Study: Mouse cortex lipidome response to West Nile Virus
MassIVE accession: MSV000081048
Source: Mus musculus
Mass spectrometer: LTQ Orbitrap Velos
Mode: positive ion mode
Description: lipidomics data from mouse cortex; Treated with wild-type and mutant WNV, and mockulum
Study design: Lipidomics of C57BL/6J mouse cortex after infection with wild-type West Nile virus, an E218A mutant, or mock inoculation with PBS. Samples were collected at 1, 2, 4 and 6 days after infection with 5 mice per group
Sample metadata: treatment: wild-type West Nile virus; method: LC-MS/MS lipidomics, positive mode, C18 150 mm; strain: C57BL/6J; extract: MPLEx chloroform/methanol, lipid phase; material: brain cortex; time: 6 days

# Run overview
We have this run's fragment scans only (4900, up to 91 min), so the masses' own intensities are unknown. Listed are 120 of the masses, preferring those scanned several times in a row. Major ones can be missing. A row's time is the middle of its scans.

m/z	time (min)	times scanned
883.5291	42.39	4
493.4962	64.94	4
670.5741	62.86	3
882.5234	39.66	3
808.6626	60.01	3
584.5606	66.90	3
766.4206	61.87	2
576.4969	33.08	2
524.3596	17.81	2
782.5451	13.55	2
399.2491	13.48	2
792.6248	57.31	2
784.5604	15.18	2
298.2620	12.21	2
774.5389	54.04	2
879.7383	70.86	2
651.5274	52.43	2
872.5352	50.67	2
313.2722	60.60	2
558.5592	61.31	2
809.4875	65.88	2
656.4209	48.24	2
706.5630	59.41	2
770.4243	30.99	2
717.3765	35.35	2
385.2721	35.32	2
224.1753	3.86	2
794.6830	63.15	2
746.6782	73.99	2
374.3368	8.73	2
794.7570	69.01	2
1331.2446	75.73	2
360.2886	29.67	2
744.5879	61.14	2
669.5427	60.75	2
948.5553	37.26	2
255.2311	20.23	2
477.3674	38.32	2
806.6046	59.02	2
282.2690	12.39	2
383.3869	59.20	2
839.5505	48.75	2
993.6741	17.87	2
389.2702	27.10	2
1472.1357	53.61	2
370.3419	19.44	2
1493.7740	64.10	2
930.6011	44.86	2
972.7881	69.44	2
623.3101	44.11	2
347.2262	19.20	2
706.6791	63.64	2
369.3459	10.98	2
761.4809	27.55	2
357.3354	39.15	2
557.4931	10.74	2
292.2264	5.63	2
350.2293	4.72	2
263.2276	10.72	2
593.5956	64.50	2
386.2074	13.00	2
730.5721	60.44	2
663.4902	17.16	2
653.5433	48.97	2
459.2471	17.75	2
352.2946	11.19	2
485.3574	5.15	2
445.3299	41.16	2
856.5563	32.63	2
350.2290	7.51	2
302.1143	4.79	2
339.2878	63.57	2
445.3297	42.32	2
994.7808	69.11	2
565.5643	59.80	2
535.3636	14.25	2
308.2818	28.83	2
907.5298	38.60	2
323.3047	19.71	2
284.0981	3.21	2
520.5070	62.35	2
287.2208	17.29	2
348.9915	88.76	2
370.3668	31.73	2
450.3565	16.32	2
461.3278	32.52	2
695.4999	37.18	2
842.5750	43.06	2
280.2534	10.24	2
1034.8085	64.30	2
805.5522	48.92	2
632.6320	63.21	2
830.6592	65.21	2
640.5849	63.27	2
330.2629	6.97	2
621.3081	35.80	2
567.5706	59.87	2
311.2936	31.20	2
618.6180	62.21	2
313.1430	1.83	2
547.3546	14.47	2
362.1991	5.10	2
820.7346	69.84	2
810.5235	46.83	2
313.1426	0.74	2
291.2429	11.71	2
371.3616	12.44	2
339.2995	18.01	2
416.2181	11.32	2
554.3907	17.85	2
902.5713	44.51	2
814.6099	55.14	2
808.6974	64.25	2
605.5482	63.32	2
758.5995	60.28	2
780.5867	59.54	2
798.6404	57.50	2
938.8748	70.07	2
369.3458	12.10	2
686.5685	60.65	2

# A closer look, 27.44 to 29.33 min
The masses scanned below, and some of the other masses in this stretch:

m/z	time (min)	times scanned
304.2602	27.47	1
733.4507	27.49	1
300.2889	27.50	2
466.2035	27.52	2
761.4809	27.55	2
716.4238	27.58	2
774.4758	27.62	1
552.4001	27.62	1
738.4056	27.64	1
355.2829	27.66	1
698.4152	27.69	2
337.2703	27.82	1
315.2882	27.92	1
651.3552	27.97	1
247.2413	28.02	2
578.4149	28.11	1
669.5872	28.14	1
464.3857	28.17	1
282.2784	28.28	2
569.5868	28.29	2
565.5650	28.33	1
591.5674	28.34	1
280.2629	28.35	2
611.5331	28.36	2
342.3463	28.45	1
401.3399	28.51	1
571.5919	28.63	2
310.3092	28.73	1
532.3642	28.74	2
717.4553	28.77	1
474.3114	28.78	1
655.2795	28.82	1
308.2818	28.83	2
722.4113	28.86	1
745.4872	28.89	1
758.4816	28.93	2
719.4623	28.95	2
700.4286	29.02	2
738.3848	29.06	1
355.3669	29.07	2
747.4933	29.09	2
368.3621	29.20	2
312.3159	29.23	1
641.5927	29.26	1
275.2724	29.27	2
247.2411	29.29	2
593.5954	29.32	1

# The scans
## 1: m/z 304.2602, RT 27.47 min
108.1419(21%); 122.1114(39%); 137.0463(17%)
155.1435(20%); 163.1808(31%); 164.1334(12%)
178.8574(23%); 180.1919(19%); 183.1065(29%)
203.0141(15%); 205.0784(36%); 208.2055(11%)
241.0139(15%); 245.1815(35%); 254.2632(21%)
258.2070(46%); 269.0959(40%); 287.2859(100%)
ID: Ion formula C18H35NNaO+; adduct and structure open. This ion alone may not settle the call. Some main peaks are unassigned, so the spectrum may be mixed.

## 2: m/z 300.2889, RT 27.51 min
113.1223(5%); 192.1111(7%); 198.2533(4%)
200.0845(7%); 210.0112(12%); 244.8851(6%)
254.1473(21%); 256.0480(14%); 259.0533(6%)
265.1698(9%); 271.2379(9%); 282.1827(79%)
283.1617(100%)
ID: Ion formula C18H38NO2+; adduct and structure open. Some main peaks are unassigned, so the spectrum may be mixed.

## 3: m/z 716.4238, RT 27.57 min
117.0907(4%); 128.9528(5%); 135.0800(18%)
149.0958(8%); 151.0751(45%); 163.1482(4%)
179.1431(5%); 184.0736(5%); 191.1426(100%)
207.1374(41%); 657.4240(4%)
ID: Best ion formula, uncertain: C42H58N3O7+. Estimated probability 0.67.
Chance of each structure for C42H57N3O7 [M+H]+: Cc1cc(C(C)(C)C)c(O)c(C)c1Cn1c(=O)n(Cc2c(C)cc(C(C)(C)C)c(O)c2C)c(=O)n(Cc2c(C)c(O)c(C(C)(C)C)c(O)c2C)c1=O (in silico): 0.16; other: 0.84
Annotated peaks: m/z 657.4240 C41H57N2O5+ (CHNO2 lost); m/z 207.1374 C13H19O2+; m/z 191.1426 C13H19O+; m/z 179.1431 C12H19O+; m/z 163.1482 C12H19+; m/z 151.0751 C9H11O2+; m/z 149.0958 C10H13O+; m/z 135.0800 C9H11O+; m/z 117.0907 C6H13O2+

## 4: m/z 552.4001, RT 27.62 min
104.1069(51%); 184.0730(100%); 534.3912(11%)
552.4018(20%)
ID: lysophosphatidylcholine; LPC 20:0; C28H58NO7P; [M+H]+. The spectrum gives chain length, not branching or attachment site.
Annotated peaks: m/z 552.4018 precursor; m/z 534.3912 C28H57NO6P+ (H2O lost); m/z 184.0730 C5H15NO4P+; m/z 104.1069 C5H14NO+

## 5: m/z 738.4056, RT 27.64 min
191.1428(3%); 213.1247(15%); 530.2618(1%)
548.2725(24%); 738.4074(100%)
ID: Tentative formulas, best first: C42H57N3NaO7+ 0.23.

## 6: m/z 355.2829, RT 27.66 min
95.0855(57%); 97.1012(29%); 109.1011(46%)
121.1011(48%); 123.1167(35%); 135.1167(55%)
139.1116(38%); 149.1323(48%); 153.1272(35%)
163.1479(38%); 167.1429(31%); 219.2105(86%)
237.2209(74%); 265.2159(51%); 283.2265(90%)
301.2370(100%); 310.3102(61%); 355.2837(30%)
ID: Ion formula C21H39O4+; adduct and structure open. Estimated probability 0.96.
Chance of each structure for C21H38O4 [M+H]+: 1,6-dioxacyclotricosane-7,23-dione, O=C1CCCCCCCCCCCCCCCC(=O)OCCCCO1: 0.25; other: 0.75
Annotated peaks: m/z 355.2837 precursor; m/z 301.2370 C17H33O4+ (C4H6 lost); m/z 283.2265 C17H31O3+ (C4H8O lost); m/z 265.2159 C17H29O2+ (C4H10O2 lost); m/z 237.2209 C16H29O+; m/z 219.2105 C16H27+; m/z 167.1429 C11H19O+; m/z 163.1479 C12H19+; m/z 153.1272 C10H17O+; m/z 149.1323 C11H17+; m/z 139.1116 C9H15O+; m/z 135.1167 C10H15+; m/z 123.1167 C9H15+; m/z 121.1011 C9H13+; m/z 109.1011 C8H13+; m/z 97.1012 C7H13+; m/z 95.0855 C7H11+

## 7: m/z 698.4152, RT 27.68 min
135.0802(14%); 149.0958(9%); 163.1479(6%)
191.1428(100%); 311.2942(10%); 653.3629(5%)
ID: Small ions: 163.1479 C12H19+, 149.0958 C10H13O+, 135.0802 C9H11O+.

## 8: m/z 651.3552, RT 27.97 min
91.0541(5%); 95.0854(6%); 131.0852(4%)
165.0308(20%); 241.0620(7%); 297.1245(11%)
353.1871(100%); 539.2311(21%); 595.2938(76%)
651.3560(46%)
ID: Mass differences fit C4H8 to 595.2938. Tentative formulas, best first: C35H57O7P2+ 0.65. The first would be C35H56O7P2 as [M+H]+. Under C35H57O7P2+: peaks explained: 595.2938 C31H49O7P2+, 539.2311 C27H41O7P2+, 353.1871 C19H30O4P+, 297.1245 C15H22O4P+, 241.0620 C11H14O4P+, 165.0308 C5H10O4P+, 131.0852 C10H11+, 95.0854 C7H11+, 91.0541 C7H7+.

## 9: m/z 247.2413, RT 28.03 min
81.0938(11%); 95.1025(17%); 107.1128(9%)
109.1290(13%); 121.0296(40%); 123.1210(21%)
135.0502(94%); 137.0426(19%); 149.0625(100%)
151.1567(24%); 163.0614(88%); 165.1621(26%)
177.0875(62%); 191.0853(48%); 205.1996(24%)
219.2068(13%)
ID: Ion formula C18H31+; adduct and structure open. A better scan would help confirm this. Some main peaks are unassigned, so the spectrum may be mixed.

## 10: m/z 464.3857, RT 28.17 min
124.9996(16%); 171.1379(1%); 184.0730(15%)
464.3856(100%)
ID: Ion formula C25H55NO4P+; adduct and structure open. Estimated probability 0.97.
Annotated peaks: m/z 464.3856 precursor; m/z 184.0730 C5H15NO4P+; m/z 124.9996 C2H6O4P+

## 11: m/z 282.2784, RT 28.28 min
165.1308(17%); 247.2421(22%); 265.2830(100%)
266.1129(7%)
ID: Best ion formula, uncertain: C18H36NO+. Some main peaks are unassigned, so the spectrum may be mixed.

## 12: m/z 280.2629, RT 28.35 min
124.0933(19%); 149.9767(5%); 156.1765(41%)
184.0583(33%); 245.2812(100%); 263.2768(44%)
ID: Ion formula C18H34NO+; adduct and structure open. A better scan would help confirm this. Some main peaks are unassigned, so the spectrum may be mixed.

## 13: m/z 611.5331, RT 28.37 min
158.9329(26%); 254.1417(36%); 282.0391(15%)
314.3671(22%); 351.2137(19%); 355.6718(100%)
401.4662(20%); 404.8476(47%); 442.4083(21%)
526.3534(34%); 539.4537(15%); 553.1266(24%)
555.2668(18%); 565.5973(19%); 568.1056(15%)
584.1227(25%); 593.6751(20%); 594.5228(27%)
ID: Reads as siloxane background ion. A better scan would help confirm this. Estimated probability 0.93.

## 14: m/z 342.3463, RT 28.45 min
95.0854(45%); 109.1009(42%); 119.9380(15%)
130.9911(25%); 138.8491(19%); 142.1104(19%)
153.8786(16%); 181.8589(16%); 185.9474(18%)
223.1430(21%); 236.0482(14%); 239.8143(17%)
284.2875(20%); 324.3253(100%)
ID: Small ions: 109.1009 C8H13+, 95.0854 C7H11+.

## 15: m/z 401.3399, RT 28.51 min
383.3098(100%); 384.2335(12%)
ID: Ion formula C27H45O2+; adduct and structure open. A better scan would help confirm this. Some main peaks are unassigned, so the spectrum may be mixed.

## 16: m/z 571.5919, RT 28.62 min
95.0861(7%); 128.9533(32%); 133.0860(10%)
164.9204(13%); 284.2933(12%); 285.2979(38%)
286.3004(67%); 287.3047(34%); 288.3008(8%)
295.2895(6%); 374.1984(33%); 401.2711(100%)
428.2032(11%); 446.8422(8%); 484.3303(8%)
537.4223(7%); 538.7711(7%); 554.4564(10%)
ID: The ion at 286.3004 would be the monomer if this is a proton-bound dimer. Small ions: 133.0860 C6H13O3+, 95.0861 C7H11+.

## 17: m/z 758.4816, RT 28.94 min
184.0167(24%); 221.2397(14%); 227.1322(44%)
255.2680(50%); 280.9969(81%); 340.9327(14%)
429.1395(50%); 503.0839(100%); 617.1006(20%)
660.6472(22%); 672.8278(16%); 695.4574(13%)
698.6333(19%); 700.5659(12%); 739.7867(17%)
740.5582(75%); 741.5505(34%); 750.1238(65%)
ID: Best ion formula, uncertain: C44H64N5O6+. This ion alone may not settle the call. Some main peaks are unassigned, so the spectrum may be mixed.

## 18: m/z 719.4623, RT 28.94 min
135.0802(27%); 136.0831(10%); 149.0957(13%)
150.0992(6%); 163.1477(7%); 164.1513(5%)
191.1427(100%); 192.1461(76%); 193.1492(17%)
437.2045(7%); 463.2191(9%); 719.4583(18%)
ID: Small ions: 163.1477 C12H19+, 135.0802 C9H11O+.

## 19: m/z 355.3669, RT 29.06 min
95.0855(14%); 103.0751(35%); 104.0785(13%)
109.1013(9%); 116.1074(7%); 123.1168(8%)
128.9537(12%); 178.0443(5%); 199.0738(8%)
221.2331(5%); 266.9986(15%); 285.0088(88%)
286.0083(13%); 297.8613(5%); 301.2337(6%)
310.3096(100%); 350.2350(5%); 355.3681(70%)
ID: Reads as siloxane background ion. Estimated probability 0.95.

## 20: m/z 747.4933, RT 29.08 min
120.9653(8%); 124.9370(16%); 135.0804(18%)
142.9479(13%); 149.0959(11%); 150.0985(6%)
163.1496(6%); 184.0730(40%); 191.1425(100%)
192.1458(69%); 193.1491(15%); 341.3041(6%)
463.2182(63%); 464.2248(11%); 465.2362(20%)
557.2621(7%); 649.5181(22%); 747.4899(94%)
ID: Mass differences fit H3PO4 to 649.5181. Small ions: 149.0959 C10H13O+, 135.0804 C9H11O+.

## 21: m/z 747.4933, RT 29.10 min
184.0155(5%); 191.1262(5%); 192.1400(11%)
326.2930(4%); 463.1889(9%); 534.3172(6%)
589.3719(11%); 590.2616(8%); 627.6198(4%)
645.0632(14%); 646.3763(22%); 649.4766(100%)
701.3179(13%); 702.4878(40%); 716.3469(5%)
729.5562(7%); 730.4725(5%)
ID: Best ion formula, uncertain: C41H73NaO8P+. A better scan would help confirm this.

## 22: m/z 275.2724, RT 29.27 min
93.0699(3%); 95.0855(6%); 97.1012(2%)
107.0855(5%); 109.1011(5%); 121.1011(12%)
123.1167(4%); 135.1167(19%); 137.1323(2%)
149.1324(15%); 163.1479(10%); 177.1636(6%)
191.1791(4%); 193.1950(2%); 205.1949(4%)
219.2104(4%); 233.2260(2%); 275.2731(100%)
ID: Ion formula C20H35+; adduct and structure open. Estimated probability 1.00. Class: Unsaturated hydrocarbons.
Annotated peaks: m/z 275.2731 precursor; m/z 233.2260 C17H29+ (C3H6 lost); m/z 219.2104 C16H27+ (C4H8 lost); m/z 205.1949 C15H25+ (C5H10 lost); m/z 193.1950 C14H25+ (C6H10 lost); m/z 191.1791 C14H23+ (C6H12 lost); m/z 177.1636 C13H21+ (C7H14 lost); m/z 163.1479 C12H19+; m/z 149.1324 C11H17+; m/z 137.1323 C10H17+; m/z 135.1167 C10H15+; m/z 123.1167 C9H15+; m/z 121.1011 C9H13+; m/z 109.1011 C8H13+; m/z 107.0855 C8H11+; m/z 97.1012 C7H13+; m/z 95.0855 C7H11+; m/z 93.0699 C7H9+

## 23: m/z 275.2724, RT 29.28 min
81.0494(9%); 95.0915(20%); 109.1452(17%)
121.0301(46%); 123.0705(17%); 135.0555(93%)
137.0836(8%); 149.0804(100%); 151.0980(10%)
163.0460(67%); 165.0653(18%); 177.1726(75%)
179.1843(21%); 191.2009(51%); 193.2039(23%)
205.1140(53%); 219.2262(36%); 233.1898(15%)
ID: Ion formula C20H35+; adduct and structure open. A better scan would help confirm this. Some main peaks are unassigned, so the spectrum may be mixed.

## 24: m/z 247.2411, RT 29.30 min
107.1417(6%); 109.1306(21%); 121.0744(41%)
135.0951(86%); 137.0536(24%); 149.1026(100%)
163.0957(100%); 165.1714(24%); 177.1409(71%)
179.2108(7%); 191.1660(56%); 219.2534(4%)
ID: Ion formula C18H31+; adduct and structure open. A better scan would help confirm this. Some main peaks are unassigned, so the spectrum may be mixed.

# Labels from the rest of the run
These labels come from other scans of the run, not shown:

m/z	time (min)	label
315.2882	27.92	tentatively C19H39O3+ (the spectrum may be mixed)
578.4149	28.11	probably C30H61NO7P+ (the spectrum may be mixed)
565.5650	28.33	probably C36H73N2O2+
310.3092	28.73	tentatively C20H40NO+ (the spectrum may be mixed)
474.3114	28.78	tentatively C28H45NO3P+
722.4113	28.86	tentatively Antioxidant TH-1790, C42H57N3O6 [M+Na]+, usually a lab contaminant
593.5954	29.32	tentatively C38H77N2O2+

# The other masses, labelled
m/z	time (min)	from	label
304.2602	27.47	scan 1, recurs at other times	probably C18H35NNaO+ (the spectrum may be mixed) (perhaps background, or a peak's tail)
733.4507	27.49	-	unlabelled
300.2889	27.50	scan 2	probably C18H38NO2+ (the spectrum may be mixed)
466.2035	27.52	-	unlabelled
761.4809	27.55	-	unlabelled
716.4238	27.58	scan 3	tentatively C42H58N3O7+
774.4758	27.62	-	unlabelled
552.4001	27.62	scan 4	LPC 20:0, C28H58NO7P [M+H]+
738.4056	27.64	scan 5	unlabelled
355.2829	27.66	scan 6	C21H39O4+
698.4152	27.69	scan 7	unlabelled
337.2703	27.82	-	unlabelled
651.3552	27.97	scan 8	unlabelled
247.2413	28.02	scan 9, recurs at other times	probably C18H31+ (the spectrum may be mixed) (perhaps background, or a peak's tail)
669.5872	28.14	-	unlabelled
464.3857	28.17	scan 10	C25H55NO4P+
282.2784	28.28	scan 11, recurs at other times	tentatively C18H36NO+ (the spectrum may be mixed) (perhaps background, or a peak's tail)
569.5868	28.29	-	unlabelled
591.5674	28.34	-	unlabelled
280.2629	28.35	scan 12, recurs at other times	probably C18H34NO+ (the spectrum may be mixed) (perhaps background, or a peak's tail)
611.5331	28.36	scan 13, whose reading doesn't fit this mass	unlabelled
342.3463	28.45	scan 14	unlabelled
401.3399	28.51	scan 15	probably C27H45O2+ (the spectrum may be mixed)
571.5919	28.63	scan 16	unlabelled
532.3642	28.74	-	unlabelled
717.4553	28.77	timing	probably [M+NH4]+ of the molecule that gives 722.4113 (tentatively Antioxidant TH-1790), usually a lab contaminant
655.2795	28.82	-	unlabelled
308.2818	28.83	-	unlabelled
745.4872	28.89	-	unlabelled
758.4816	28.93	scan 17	tentatively C44H64N5O6+ (the spectrum may be mixed)
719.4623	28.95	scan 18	unlabelled
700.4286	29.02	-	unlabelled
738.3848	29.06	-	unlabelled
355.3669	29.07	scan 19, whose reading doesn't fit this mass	unlabelled
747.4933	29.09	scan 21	tentatively C41H73NaO8P+
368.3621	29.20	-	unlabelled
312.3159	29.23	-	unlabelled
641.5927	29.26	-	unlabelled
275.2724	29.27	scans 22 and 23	C20H35+
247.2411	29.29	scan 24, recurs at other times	probably C18H31+ (the spectrum may be mixed) (perhaps background, or a peak's tail)

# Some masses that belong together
- At 28.86 min, 2 masses probably come from one molecule, tentatively Antioxidant TH-1790 (C42H57N3O6), usually a lab contaminant: 722.4113 [M+Na]+ and 717.4553 [M+NH4]+.